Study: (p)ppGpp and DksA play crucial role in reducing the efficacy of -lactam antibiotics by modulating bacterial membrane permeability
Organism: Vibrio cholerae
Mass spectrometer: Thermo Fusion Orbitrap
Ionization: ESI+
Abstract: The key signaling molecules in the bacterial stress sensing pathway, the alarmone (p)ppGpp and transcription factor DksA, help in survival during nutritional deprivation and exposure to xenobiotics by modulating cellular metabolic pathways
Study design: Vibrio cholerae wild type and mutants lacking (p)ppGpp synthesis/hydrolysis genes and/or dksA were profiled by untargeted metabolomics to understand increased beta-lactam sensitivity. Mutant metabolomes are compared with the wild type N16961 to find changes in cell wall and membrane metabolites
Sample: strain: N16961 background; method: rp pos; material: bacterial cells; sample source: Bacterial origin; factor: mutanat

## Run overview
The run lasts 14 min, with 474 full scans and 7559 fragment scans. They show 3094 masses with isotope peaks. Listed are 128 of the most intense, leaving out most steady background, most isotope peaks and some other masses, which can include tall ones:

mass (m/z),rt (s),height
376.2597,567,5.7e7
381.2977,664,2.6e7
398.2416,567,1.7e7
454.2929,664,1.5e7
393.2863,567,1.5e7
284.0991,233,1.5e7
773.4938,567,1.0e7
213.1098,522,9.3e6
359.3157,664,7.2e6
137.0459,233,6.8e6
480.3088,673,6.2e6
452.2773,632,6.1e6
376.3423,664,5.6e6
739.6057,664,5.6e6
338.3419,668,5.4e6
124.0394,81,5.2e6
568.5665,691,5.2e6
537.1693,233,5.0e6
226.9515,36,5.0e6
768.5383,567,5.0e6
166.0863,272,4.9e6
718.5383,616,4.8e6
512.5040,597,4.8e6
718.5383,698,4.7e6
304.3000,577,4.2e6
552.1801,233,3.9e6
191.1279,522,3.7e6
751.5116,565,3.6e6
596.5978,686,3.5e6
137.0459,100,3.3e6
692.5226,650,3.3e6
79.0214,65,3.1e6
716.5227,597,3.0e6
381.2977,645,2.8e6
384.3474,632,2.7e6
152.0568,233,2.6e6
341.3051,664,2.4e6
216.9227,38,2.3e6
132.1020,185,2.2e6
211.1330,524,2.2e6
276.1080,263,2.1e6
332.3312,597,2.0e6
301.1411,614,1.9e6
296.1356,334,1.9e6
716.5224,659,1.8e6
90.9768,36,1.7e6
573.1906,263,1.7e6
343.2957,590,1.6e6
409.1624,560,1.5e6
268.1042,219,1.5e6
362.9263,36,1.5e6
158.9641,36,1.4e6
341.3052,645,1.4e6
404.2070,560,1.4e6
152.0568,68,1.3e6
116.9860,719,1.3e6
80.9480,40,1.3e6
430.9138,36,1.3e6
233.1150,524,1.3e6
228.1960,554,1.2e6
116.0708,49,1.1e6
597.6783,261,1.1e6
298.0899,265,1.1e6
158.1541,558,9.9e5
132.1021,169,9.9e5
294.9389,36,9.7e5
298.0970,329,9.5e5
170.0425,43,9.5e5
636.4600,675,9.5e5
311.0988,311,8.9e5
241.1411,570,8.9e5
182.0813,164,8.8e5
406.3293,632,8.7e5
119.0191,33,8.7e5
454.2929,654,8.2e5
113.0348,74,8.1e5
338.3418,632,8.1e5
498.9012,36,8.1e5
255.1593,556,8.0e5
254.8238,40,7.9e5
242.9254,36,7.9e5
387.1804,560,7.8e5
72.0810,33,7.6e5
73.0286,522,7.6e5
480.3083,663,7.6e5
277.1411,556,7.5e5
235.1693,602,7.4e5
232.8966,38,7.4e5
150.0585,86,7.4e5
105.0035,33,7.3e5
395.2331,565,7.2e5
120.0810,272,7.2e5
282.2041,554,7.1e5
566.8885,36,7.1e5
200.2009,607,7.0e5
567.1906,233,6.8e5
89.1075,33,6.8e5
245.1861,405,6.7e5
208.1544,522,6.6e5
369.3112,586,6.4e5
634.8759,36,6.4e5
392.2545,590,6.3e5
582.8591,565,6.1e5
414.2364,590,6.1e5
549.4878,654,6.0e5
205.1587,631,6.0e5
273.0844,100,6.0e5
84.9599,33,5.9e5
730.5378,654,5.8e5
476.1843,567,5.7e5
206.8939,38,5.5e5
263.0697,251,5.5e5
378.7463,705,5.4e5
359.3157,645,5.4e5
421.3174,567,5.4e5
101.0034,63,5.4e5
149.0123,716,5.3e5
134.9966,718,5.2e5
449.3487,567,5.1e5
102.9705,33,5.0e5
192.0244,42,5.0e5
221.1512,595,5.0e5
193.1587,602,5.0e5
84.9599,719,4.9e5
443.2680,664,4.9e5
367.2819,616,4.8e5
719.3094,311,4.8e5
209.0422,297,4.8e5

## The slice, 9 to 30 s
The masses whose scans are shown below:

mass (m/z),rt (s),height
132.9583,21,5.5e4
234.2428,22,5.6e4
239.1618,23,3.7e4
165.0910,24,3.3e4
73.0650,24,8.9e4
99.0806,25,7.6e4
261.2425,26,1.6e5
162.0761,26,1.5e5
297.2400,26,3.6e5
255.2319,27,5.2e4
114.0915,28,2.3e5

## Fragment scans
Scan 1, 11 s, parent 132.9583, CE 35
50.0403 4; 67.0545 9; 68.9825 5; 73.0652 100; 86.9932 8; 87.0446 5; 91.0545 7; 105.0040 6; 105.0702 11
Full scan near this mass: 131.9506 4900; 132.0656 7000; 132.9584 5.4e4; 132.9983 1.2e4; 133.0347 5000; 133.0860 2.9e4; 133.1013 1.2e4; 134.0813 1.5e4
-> No confident match or formula. The spectrum may be mixed.

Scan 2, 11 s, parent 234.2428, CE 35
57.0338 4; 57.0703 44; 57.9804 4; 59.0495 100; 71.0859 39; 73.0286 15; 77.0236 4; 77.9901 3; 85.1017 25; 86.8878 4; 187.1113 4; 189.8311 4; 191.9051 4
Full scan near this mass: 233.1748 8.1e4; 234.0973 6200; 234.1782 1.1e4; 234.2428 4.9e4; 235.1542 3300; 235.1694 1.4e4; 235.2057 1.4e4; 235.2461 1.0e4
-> C13H32NO2+; most likely C13H28O2 as [M+NH4]+. No structure assigned.
Fragment ions:
m/z 85.1017 C6H13+
m/z 71.0859 C5H11+
m/z 59.0495 C3H7O+
m/z 57.0703 C4H9+
m/z 57.0338 C3H5O+

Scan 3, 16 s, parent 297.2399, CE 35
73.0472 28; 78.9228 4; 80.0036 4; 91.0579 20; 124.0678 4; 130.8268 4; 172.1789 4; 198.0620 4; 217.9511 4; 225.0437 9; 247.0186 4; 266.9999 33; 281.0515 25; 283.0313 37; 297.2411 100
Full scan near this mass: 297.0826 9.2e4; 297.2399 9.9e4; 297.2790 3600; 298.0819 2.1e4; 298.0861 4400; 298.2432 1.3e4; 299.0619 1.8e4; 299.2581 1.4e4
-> The ion is C16H34NaO3+. This ion alone may not settle the call. Much of the strong signal is not assigned to this ion.

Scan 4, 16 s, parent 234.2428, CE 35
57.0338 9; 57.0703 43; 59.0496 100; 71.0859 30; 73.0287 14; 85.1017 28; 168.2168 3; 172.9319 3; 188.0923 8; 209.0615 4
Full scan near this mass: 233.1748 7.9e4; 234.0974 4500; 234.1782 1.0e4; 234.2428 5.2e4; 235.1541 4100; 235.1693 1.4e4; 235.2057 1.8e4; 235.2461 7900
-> C13H32NO2+; most likely C13H28O2 as [M+NH4]+. No structure assigned. Class: Organooxygen compounds.
Fragment ions:
m/z 85.1017 C6H13+
m/z 71.0859 C5H11+
m/z 59.0496 C3H7O+
m/z 57.0703 C4H9+
m/z 57.0338 C3H5O+

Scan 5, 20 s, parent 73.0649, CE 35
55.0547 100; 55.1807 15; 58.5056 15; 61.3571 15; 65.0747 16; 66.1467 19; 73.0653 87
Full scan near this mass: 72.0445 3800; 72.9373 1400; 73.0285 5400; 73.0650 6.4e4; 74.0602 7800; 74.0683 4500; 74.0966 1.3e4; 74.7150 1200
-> The ion is C4H9O+.
Candidates for C4H8O [M+H]+, with the chance of each:
2-methylpropanal, CC(C)C=O (0.14)
Butanone, CCC(C)=O (0.08)
Butanal, CCCC=O (0.04)
not listed (0.74)
Fragment ions:
m/z 73.0653 C4H9O+ (precursor)
m/z 55.0547 C4H7+ (loss of H2O)

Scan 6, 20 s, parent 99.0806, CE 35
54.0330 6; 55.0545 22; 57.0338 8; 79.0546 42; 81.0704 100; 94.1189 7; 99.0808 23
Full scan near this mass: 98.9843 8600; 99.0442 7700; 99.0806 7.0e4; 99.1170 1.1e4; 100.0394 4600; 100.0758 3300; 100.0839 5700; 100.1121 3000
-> C6H11O+; most likely C6H10O as [M+H]+. No structure assigned.
Candidates for C6H10O [M+H]+, with the chance of each:
Cyclohexanone, O=C1CCCCC1 (0.21)
3-methylcyclopentanone, CC1CCC(=O)C1 (0.08)
4-hexen-3-one, CC=CC(=O)CC (0.07)
not listed (0.64)
Fragment ions:
m/z 99.0808 C6H11O+ (precursor)
m/z 81.0704 C6H9+ (loss of H2O)
m/z 57.0338 C3H5O+ (loss of C3H6)
m/z 55.0545 C4H7+ (loss of C2H4O)

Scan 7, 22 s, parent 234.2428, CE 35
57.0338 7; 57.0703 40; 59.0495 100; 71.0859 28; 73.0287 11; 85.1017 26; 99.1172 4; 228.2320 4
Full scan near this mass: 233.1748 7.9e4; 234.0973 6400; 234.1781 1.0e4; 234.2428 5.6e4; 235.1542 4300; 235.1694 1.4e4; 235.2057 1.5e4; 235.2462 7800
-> C13H32NO2+; most likely C13H28O2 as [M+NH4]+. No structure assigned.
Fragment ions:
m/z 99.1172 C7H15+
m/z 85.1017 C6H13+
m/z 71.0859 C5H11+
m/z 59.0495 C3H7O+
m/z 57.0703 C4H9+
m/z 57.0338 C3H5O+

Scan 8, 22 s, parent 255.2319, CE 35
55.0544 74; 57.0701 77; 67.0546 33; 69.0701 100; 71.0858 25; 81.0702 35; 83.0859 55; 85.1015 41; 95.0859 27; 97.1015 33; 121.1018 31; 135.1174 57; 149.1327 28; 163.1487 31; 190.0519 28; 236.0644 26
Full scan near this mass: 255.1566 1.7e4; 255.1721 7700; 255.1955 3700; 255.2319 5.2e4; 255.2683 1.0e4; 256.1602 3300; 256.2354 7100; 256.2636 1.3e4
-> The ion is C16H31O2+.
Fragment ions:
m/z 135.1174 C10H15+
m/z 121.1018 C9H13+
m/z 97.1015 C7H13+
m/z 95.0859 C7H11+
m/z 85.1015 C6H13+
m/z 83.0859 C6H11+
m/z 81.0702 C6H9+
m/z 71.0858 C5H11+
m/z 69.0701 C5H9+
m/z 67.0546 C5H7+
m/z 57.0701 C4H9+
m/z 55.0544 C4H7+

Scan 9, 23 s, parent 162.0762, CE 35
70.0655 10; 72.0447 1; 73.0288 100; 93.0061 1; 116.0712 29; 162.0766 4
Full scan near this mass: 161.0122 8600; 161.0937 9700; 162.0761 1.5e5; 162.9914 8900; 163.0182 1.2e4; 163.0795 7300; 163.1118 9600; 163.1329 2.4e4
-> The ion is C6H12NO4+.
Fragment ions:
m/z 162.0766 C6H12NO4+ (precursor)
m/z 116.0712 C5H10NO2+ (loss of CH2O2)
m/z 73.0288 C3H5O2+ (loss of C3H7NO2)
m/z 70.0655 C4H8N+ (loss of C2H4O4)

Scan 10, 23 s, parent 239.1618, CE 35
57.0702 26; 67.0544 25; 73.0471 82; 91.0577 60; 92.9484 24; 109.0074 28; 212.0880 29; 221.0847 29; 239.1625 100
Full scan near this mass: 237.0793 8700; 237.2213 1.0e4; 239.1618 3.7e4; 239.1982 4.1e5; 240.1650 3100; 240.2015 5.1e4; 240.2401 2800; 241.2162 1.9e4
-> Reads as siloxane background ion. This scan alone may not settle the call. The spectrum may be mixed.

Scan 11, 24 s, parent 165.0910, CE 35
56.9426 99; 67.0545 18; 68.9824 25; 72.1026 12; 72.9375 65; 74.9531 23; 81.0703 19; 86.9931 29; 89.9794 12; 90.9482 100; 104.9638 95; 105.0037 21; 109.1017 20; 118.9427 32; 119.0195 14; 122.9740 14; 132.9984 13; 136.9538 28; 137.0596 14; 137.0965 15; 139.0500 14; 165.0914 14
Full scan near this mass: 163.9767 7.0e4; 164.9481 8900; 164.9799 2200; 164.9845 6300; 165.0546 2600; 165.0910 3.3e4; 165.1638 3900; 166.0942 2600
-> Tentative composition C10H13O2+. Much of the strong signal is not assigned to this ion.

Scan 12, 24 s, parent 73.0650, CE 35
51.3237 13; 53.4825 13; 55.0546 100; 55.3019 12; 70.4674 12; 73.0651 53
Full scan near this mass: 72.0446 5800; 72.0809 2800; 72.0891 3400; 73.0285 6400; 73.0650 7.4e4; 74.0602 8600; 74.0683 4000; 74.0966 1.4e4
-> The ion is C4H9O+. This scan alone may not settle the call.
Candidates for C4H8O [M+H]+, with the chance of each:
2-methylpropanal, CC(C)C=O (0.13)
Butanone, CCC(C)=O (0.06)
Butanal, CCCC=O (0.03)
not listed (0.78)
Fragment ions:
m/z 73.0651 C4H9O+ (precursor)
m/z 55.0546 C4H7+ (loss of H2O)

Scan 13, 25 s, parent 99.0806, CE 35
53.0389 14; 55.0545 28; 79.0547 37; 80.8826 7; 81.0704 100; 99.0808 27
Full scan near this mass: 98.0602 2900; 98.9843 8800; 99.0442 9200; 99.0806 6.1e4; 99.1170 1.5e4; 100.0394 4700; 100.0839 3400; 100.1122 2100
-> C6H11O+; most likely C6H10O as [M+H]+. No structure assigned.
Candidates for C6H10O [M+H]+, with the chance of each:
Cyclohexanone, O=C1CCCCC1 (0.21)
3-methylcyclopentanone, CC1CCC(=O)C1 (0.08)
4-hexen-3-one, CC=CC(=O)CC (0.07)
not listed (0.64)
Fragment ions:
m/z 99.0808 C6H11O+ (precursor)
m/z 81.0704 C6H9+ (loss of H2O)
m/z 55.0545 C4H7+ (loss of C2H4O)
m/z 53.0389 C4H5+ (loss of C2H6O)

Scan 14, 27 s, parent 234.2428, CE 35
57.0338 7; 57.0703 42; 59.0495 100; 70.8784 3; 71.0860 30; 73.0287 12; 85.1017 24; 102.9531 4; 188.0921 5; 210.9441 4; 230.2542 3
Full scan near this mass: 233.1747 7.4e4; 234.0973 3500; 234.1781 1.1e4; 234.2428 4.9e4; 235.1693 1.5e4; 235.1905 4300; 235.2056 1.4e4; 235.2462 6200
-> C13H32NO2+; most likely C13H28O2 as [M+NH4]+. No structure assigned. Class: Organooxygen compounds.
Fragment ions:
m/z 85.1017 C6H13+
m/z 71.0860 C5H11+
m/z 59.0495 C3H7O+
m/z 57.0703 C4H9+
m/z 57.0338 C3H5O+

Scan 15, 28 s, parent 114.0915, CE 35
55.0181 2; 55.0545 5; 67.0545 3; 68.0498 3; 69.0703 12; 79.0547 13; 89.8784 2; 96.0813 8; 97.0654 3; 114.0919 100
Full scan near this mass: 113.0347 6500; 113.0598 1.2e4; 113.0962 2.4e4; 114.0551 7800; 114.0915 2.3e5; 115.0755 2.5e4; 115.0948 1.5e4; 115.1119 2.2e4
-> The ion is C6H12NO+.
Fragment ions:
m/z 114.0919 C6H12NO+ (precursor)
m/z 97.0654 C6H9O+ (loss of NH3)
m/z 96.0813 C6H10N+ (loss of H2O)
m/z 79.0547 C6H7+ (loss of H2O + NH3)
m/z 69.0703 C5H9+ (loss of CH3NO)
m/z 68.0498 C4H6N+ (loss of C2H6O)
m/z 67.0545 C5H7+ (loss of CH5NO)
m/z 55.0545 C4H7+ (loss of C2H5NO)
m/z 55.0181 C3H3O+ (loss of C3H9N)

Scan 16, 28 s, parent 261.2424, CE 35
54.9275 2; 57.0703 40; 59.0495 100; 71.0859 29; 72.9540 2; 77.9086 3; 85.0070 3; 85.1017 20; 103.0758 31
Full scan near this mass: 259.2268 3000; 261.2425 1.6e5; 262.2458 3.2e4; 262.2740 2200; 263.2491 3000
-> C15H33O3+; most likely C15H32O3 as [M+H]+. No structure assigned.
Candidates for C15H32O3 [M+H]+, with the chance of each:
1-[2-(2-methoxyethoxy)ethoxy]decane, CCCCCCCCCCOCCOCCOC (0.45)
not listed (0.55)
Fragment ions:
m/z 103.0758 C5H11O2+
m/z 85.1017 C6H13+
m/z 71.0859 C5H11+
m/z 59.0495 C3H7O+
m/z 57.0703 C4H9+

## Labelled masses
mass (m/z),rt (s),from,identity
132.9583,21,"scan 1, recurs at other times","not assigned (perhaps background, or a peak's tail)"
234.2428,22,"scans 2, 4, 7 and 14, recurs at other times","probably C13H28O2 [M+NH4]+ (perhaps background, or a peak's tail)"
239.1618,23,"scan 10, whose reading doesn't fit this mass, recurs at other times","not assigned (perhaps background, or a peak's tail)"
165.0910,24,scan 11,tentatively C10H13O2+ (the spectrum may be mixed)
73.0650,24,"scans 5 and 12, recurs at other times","C4H9O+ (perhaps background, or a peak's tail)"
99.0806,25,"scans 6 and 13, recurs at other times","probably C6H10O [M+H]+ (perhaps background, or a peak's tail)"
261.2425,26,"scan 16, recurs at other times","probably C15H32O3 [M+H]+ (perhaps background, or a peak's tail)"
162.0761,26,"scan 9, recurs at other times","C6H12NO4+ (perhaps background, or a peak's tail)"
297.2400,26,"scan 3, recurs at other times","probably C16H34NaO3+ (the spectrum may be mixed) (perhaps background, or a peak's tail)"
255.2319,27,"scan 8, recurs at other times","C16H31O2+ (perhaps background, or a peak's tail)"
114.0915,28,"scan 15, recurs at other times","C6H12NO+ (perhaps background, or a peak's tail)"